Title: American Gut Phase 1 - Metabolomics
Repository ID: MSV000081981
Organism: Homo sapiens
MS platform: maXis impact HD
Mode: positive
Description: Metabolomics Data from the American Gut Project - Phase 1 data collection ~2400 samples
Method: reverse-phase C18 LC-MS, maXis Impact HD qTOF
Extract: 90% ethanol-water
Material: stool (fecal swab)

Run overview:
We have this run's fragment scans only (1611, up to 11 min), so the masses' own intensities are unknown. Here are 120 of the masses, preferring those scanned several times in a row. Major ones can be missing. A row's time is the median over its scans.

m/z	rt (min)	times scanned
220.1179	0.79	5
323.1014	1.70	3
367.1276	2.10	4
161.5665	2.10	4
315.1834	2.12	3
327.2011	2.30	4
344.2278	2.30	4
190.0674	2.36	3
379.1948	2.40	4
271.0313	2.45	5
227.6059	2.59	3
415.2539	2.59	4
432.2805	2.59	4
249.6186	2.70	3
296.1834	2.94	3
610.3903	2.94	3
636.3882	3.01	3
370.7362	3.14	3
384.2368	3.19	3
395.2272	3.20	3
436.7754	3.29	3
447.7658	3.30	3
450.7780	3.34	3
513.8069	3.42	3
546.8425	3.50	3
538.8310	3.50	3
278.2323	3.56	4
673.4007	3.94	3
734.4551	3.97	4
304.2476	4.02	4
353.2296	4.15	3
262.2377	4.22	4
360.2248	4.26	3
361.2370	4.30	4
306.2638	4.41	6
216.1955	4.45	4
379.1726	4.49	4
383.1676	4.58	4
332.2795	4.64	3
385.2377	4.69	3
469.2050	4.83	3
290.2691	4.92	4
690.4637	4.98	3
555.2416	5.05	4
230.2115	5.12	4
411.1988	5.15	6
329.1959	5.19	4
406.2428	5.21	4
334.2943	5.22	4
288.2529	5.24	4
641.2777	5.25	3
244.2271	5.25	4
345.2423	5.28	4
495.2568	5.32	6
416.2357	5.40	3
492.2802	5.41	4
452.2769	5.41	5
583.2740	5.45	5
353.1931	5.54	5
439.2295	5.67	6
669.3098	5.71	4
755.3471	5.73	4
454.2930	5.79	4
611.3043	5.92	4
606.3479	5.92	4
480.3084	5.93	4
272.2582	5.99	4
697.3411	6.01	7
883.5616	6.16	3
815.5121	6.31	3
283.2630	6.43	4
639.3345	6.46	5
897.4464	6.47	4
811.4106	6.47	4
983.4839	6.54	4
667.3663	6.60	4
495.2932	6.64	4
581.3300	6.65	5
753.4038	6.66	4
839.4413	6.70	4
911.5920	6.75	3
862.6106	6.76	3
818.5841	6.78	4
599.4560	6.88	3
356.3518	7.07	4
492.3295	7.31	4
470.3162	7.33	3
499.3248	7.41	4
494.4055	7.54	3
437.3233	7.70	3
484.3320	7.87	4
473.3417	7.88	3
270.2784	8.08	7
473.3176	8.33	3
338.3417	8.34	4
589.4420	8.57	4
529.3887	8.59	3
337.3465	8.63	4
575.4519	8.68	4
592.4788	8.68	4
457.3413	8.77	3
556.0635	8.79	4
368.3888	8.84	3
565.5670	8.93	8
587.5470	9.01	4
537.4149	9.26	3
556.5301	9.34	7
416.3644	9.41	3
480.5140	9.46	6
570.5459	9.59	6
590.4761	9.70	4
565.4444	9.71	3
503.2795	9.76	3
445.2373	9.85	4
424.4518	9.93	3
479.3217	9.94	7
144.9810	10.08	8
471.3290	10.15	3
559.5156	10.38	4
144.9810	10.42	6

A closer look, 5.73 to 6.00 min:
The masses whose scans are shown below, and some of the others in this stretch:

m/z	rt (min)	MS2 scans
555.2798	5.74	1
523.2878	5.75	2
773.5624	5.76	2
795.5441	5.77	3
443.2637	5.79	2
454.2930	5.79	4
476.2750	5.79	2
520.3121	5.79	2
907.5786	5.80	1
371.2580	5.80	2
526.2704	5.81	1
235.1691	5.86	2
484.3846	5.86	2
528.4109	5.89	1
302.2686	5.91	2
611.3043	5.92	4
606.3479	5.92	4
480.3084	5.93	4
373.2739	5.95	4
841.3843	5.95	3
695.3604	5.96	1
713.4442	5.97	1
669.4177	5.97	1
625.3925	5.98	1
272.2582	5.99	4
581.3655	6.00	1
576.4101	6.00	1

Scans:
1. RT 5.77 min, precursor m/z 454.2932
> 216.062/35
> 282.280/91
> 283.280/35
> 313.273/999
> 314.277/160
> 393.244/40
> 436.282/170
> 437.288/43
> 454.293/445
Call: Level 3: LPE 16:0 | C21H44NO7P | [M+H]+.
Peak formulas, by exact mass: 282.280: C18H36NO+; 313.273: C19H37O3+; 436.282: C21H43NO6P+; 454.293: C21H45NO7P+ (precursor)

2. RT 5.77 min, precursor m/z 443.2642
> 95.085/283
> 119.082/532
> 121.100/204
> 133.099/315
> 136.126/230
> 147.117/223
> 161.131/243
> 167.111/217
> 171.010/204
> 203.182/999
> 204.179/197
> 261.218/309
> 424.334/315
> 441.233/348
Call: Tentative composition C23H39O8+. Some main peaks are unassigned, so the spectrum may be mixed.

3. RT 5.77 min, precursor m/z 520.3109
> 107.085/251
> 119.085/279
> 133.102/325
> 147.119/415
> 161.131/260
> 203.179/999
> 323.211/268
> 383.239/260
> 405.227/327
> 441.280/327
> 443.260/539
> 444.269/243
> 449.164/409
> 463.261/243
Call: Composition C25H46NO10+; not identified further. A better scan would help confirm this.

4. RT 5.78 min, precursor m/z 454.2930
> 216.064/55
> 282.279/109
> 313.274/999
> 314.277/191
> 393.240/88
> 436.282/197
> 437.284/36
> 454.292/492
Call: Fragments are those of a lysophosphatidylethanolamine. Mass fits LPE 16:0, C21H44NO7P, as [M+H]+.
Peak formulas, by exact mass: 282.279: C18H36NO+; 313.274: C19H37O3+; 393.240: C19H38O6P+; 436.282: C21H43NO6P+; 454.292: C21H45NO7P+ (precursor)

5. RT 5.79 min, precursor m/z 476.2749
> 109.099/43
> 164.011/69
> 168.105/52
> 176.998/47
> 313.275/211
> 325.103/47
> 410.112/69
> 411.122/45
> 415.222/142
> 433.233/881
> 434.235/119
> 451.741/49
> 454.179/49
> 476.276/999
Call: Appears at about the same time as scan 1, and together they fit one molecule, C21H44NO7P, as [M+H]+ there and [M+Na]+ here. Tentatively the lipid LPE 16:0 (C21H44NO7P, [M+Na]+).
Peak formulas, by exact mass: 313.275: C19H37O3+; 415.222: C19H37NaO6P+; 433.233: C19H39NaO7P+; 476.276: C21H44NNaO7P+ (precursor)

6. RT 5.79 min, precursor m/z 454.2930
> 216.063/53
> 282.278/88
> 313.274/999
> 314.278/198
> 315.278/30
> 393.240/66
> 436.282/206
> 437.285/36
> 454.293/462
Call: Fragments are those of a lysophosphatidylethanolamine. Mass fits LPE 16:0, C21H44NO7P, as [M+H]+.
Peak formulas, by exact mass: 216.063: C5H15NO6P+; 282.278: C18H36NO+; 313.274: C19H37O3+; 393.240: C19H38O6P+; 436.282: C21H43NO6P+; 454.293: C21H45NO7P+ (precursor)

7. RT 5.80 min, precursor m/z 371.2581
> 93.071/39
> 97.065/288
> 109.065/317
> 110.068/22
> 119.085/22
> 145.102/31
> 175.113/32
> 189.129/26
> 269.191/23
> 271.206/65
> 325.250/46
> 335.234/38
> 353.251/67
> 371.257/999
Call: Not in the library, but it fragments like progesterone (CC(=O)C1CCC2C3CCC4=CC(=O)CCC4(C)C3CCC12C) offset by +56.0262 = +C3H4O. 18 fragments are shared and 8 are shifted. Likely C24H34O3, observed as [M+H]+. The scaffold is a hypothesis.
Peak formulas, by exact mass: 97.065: C6H9O+; 109.065: C7H9O+; 119.085: C9H11+; 145.102: C11H13+; 175.113: C12H15O+; 269.191: C19H25O+; 335.234: C24H31O+; 371.257: C24H35O3+ (precursor)

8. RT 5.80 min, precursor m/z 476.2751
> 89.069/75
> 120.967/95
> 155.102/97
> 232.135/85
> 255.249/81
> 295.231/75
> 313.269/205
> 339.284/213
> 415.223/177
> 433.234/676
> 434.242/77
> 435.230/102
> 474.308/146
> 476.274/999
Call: Appears at about the same time as scan 1, and the two masses fit one molecule, C21H44NO7P, as [M+H]+ there and [M+Na]+ here. Likely the lipid LPE 16:0 (C21H44NO7P, [M+Na]+).
Peak formulas, by exact mass: 339.284: C19H40NaO3+; 415.223: C19H37NaO6P+; 433.234: C19H39NaO7P+; 476.274: C21H44NNaO7P+ (precursor)

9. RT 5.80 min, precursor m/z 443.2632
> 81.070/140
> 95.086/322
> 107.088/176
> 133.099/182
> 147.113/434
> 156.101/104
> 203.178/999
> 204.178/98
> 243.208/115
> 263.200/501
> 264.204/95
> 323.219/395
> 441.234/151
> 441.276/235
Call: Tentative composition C23H39O8+.
Peak formulas, by exact mass: 81.070: C6H9+; 95.086: C7H11+; 203.178: C15H23+; 263.200: C17H27O2+

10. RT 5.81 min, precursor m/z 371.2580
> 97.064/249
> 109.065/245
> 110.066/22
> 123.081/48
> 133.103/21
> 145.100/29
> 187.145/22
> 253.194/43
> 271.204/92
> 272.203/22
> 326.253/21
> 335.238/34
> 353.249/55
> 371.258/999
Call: [M+H]+ of C24H34O3; a weak lead is CC(C=CC(=O)O)C1CCC2C3CCC4=CC(=O)CCC4(C)C3CCC12C or something close to it. Likely class: Steroids and steroid derivatives.
Structure candidates for C24H34O3 [M+H]+, most likely first: 40% CC(C=CC(=O)O)C1CCC2C3CCC4=CC(=O)CCC4(C)C3CCC12C; 5% CC1CCC2(C)C(CCC23CCC(=O)O3)C12CCC1=CC(=O)CCC1(C)C2; 3% CC1C2C3CCC4=CC(=O)CCC4(C)C3CCC2(C)C2(CCC(=O)O2)C1C; 52% something else
Peak formulas, by exact mass: 97.064: C6H9O+; 109.065: C7H9O+; 123.081: C8H11O+; 145.100: C11H13+; 253.194: C19H25+; 271.204: C19H27O+; 335.238: C24H31O+; 353.249: C24H33O2+; 371.258: C24H35O3+ (precursor)

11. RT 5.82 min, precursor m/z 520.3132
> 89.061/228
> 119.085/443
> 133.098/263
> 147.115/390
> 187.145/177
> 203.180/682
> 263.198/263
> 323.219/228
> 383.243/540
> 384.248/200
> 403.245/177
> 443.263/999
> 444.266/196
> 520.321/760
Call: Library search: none. No confident formula. Fragments with one fitting formula: 119.085 C9H11+.

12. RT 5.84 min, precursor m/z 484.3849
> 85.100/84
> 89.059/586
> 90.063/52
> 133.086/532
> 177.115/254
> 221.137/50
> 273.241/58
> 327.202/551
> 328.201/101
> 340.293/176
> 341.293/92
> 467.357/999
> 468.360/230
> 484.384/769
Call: Composition C24H54NO8+; not identified further.
Peak formulas, by exact mass: 89.059: C4H9O2+; 133.086: C6H13O3+; 177.115: C11H15NO+•; 221.137: C10H21O5+; 327.202: C14H31O8+; 467.357: C24H51O8+; 484.384: C24H54NO8+ (precursor)

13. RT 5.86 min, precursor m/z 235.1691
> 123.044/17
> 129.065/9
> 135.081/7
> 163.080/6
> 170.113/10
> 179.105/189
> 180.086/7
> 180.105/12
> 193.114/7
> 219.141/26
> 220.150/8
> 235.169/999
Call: Likely 3,5-Ditert-butyl-4-hydroxybenzaldehyde, CC(C)(C)c1cc(C=O)cc(C(C)(C)C)c1O (C15H22O2, [M+H]+). A better scan would help confirm this.
Structure candidates for C15H22O2 [M+H]+, most likely first: 74% 3,5-Ditert-butyl-4-hydroxybenzaldehyde, CC(C)(C)c1cc(C=O)cc(C(C)(C)C)c1O; 11% 3,5-Di-tert-butylsalicylaldehyde, CC(C)(C)c1cc(C=O)c(O)c(C(C)(C)C)c1; 15% something else
Peak formulas, by exact mass: 123.044: C7H7O2+; 179.105: C11H15O2+ (*c1cc(C=O)cc(C(C)(C)C)c1O); 235.169: C15H23O2+ (precursor)

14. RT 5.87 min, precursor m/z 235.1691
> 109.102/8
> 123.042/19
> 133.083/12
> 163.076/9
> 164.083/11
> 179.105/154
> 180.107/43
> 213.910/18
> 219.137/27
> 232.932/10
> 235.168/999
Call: Likely 3,5-Ditert-butyl-4-hydroxybenzaldehyde, CC(C)(C)c1cc(C=O)cc(C(C)(C)C)c1O (C15H22O2, [M+H]+).
Structure candidates for C15H22O2 [M+H]+, most likely first: 89% 3,5-Ditert-butyl-4-hydroxybenzaldehyde, CC(C)(C)c1cc(C=O)cc(C(C)(C)C)c1O; 5% 3,5-Di-tert-butylsalicylaldehyde, CC(C)(C)c1cc(C=O)c(O)c(C(C)(C)C)c1; 6% something else
Peak formulas, by exact mass: 109.102: C8H13+; 163.076: C10H11O2+; 179.105: C11H15O2+ (*c1cc(C=O)cc(C(C)(C)C)c1O); 219.137: C14H19O2+; 235.168: C15H23O2+ (precursor)

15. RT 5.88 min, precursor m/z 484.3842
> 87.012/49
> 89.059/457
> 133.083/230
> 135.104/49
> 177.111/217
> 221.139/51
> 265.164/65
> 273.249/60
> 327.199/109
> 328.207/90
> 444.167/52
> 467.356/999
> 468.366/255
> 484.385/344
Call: [M+NH4]+ of C24H50O8; a weak lead is CCCCCCCCCCOCCOCCOCCOCCOCCOCCOCCO or something close to it. Likely class: Organooxygen compounds.
Peak formulas, by exact mass: 89.059: C4H9O2+; 177.111: C8H17O4+; 221.139: C10H21O5+; 265.164: C12H25O6+; 327.199: C14H31O8+; 467.356: C24H51O8+; 484.385: C24H54NO8+ (precursor)

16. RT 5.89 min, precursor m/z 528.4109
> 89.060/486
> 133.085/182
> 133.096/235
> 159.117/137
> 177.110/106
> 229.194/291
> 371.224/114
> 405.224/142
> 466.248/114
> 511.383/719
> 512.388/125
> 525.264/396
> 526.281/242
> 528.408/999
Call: Likely formula C26H54O9 ([M+NH4]+, ion C26H58NO9+).

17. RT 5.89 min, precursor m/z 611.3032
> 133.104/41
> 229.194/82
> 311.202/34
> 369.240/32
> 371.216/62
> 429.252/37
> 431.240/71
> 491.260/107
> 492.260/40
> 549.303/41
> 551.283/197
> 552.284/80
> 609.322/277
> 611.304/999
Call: Tentative composition C29H48NaO12+. A better scan would help confirm this.
Peak formulas, by exact mass: 229.194: C17H25+; 311.202: C21H27O2+; 369.240: C22H34NaO3+; 371.216: C21H32NaO4+; 431.240: C23H36NaO6+; 549.303: C28H46NaO9+; 611.304: C29H48NaO12+ (precursor)

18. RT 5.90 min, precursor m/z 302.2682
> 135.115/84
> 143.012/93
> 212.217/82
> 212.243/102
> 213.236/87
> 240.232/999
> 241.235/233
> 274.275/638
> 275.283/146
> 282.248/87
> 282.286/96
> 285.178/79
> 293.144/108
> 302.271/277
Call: Composition C17H36NO3+; not identified further. A better scan would help confirm this.

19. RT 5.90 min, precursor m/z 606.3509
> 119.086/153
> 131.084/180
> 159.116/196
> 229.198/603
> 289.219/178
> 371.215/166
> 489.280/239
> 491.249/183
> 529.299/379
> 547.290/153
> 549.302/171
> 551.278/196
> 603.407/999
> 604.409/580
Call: Tentative composition C29H52NO12+. A better scan would help confirm this.

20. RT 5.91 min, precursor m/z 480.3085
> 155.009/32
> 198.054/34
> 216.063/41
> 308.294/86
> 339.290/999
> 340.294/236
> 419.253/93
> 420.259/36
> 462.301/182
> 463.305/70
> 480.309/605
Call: Lipid: LPE 18:1 (C23H46NO7P, [M+H]+).
Peak formulas, by exact mass: 216.063: C5H15NO6P+; 308.294: C20H38NO+; 339.290: C21H39O3+; 419.253: C21H40O6P+; 480.309: C23H47NO7P+ (precursor)

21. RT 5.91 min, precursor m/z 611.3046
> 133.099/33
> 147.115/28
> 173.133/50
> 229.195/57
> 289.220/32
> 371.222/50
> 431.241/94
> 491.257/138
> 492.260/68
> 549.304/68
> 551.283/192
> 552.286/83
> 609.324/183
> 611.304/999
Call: Tentative composition C29H48NaO12+. A better scan would help confirm this.
Peak formulas, by exact mass: 173.133: C13H17+; 229.195: C17H25+; 431.241: C23H36NaO6+; 549.304: C28H46NaO9+; 551.283: C27H44NaO10+; 611.304: C29H48NaO12+ (precursor)

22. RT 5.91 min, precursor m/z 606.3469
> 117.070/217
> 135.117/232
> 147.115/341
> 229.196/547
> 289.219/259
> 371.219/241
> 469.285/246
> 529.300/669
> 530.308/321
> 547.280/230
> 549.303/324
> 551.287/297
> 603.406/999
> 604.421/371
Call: Tentative composition C29H52NO12+. A better scan would help confirm this.

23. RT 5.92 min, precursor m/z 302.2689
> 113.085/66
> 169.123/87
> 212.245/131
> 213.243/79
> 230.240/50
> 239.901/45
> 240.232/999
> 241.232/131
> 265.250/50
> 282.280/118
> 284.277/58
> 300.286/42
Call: Likely formula C17H35NO3 ([M+H]+, ion C17H36NO3+).
Structure candidates for C17H35NO3 [M+H]+, most likely first: 8% CCCCCCCCCCCCC(=O)NCCOCCO (in silico); 3% N-[3-(2-hydroxyethoxy)propyl]dodecanamide, CCCCCCCCCCCC(=O)NCCCOCCO; 89% something else
Peak formulas, by exact mass: 240.232: C15H30NO+

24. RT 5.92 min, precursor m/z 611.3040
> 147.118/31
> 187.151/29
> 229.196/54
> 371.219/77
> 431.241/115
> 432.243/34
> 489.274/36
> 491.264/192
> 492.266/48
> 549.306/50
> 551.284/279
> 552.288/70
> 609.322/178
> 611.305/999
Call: Tentative composition C29H48NaO12+. A better scan would help confirm this.
Peak formulas, by exact mass: 229.196: C17H25+; 371.219: C21H32NaO4+; 431.241: C23H36NaO6+; 491.264: C27H39O8+; 611.305: C29H48NaO12+ (precursor)

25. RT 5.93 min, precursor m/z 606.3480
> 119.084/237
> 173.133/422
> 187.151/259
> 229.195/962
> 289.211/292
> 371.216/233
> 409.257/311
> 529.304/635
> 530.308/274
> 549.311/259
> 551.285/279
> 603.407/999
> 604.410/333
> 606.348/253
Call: Tentative composition C29H52NO12+. A better scan would help confirm this.

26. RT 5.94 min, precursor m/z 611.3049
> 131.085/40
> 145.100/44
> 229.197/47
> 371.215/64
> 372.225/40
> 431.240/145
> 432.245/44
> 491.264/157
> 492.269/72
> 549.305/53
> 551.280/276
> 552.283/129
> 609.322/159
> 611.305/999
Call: Tentative composition C29H48NaO12+. A better scan would help confirm this.
Peak formulas, by exact mass: 131.085: C10H11+; 145.100: C11H13+; 372.225: C21H33NaO4+•; 431.240: C23H36NaO6+; 491.264: C27H39O8+; 549.305: C28H46NaO9+; 551.280: C27H44NaO10+; 611.305: C29H48NaO12+ (precursor)

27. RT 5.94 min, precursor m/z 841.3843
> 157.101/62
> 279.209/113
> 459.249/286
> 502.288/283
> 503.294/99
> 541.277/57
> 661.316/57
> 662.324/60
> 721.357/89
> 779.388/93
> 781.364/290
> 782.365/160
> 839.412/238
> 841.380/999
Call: Tentative composition C39H62NaO18+. This ion alone may not settle the call.
Peak formulas, by exact mass: 157.101: C12H13+; 541.277: C29H42NaO8+; 661.316: C33H50NaO12+; 662.324: C33H51NaO12+•; 721.357: C32H58NaO16+; 782.365: C37H59NaO16+•; 841.380: C39H62NaO18+ (precursor)

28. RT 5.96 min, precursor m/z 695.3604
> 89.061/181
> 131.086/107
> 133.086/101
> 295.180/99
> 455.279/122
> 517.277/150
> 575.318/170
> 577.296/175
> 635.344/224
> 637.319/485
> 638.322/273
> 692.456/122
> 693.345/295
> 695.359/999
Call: Tentative composition C36H55O13+. A better scan would help confirm this.
Peak formulas, by exact mass: 131.086: C10H11+; 133.086: C6H13O3+; 455.279: C28H39O5+; 517.277: C29H41O8+; 575.318: C32H47O9+; 577.296: C31H45O10+; 635.344: C34H51O11+; 637.319: C33H49O12+; 695.359: C36H55O13+ (precursor)

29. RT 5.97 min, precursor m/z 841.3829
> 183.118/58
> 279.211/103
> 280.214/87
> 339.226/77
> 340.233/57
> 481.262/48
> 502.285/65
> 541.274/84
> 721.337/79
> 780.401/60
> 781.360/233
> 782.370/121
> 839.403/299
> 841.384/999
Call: Tentative composition C39H62NaO18+. This ion alone may not settle the call.

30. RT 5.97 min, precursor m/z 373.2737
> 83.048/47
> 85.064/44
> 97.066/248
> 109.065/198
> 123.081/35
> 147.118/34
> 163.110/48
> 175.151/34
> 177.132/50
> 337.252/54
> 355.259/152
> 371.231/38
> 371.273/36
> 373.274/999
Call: Composition C24H37O3+; not identified further.

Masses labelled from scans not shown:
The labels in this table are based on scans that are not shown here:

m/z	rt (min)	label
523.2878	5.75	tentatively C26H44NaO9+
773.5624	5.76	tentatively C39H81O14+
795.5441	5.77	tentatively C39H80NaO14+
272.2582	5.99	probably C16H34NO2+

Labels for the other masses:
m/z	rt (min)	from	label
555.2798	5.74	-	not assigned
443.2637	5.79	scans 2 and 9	tentatively C23H39O8+ (the spectrum may be mixed)
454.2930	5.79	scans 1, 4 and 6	LPE 16:0, C21H44NO7P [M+H]+
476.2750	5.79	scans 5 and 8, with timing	probably [M+Na]+ of the molecule that gives 454.2930 (LPE 16:0)
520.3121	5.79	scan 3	probably C25H46NO10+
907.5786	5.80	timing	probably [2M+H]+ of the molecule that gives 454.2930 (LPE 16:0)
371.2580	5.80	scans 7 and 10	tentatively CC(C=CC(=O)O)C1CCC2C3CCC4=CC(=O)CCC4(C)C3CCC12C or an isomer, C24H34O3 [M+H]+
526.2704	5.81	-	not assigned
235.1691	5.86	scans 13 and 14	likely 3,5-Ditert-butyl-4-hydroxybenzaldehyde, C15H22O2 [M+H]+, usually a lab contaminant
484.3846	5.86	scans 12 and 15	tentatively CCCCCCCCCCOCCOCCOCCOCCOCCOCCOCCO or an isomer, C24H50O8 [M+NH4]+, usually a lab contaminant
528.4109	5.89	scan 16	probably C26H54O9 [M+NH4]+
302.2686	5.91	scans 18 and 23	probably C17H35NO3 [M+H]+
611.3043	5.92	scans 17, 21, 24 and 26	tentatively C29H48NaO12+
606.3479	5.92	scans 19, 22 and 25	tentatively C29H52NO12+
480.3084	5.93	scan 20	LPE 18:1, C23H46NO7P [M+H]+
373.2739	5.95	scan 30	probably C24H37O3+
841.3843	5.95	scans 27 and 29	tentatively C39H62NaO18+
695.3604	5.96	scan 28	tentatively C36H55O13+
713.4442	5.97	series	likely an ethoxylated polymer, in a series 44.026 Da apart in neutral mass
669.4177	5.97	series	likely an ethoxylated polymer, in a series 44.026 Da apart in neutral mass
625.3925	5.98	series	likely an ethoxylated polymer, in a series 44.026 Da apart in neutral mass
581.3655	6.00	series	likely an ethoxylated polymer, in a series 44.026 Da apart in neutral mass
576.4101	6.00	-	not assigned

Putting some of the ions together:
- At 5.79 min, 3 masses probably come from one molecule, LPE 16:0 (C21H44NO7P): 454.2930 [M+H]+, 476.2750 [M+Na]+ and 907.5786 [2M+H]+.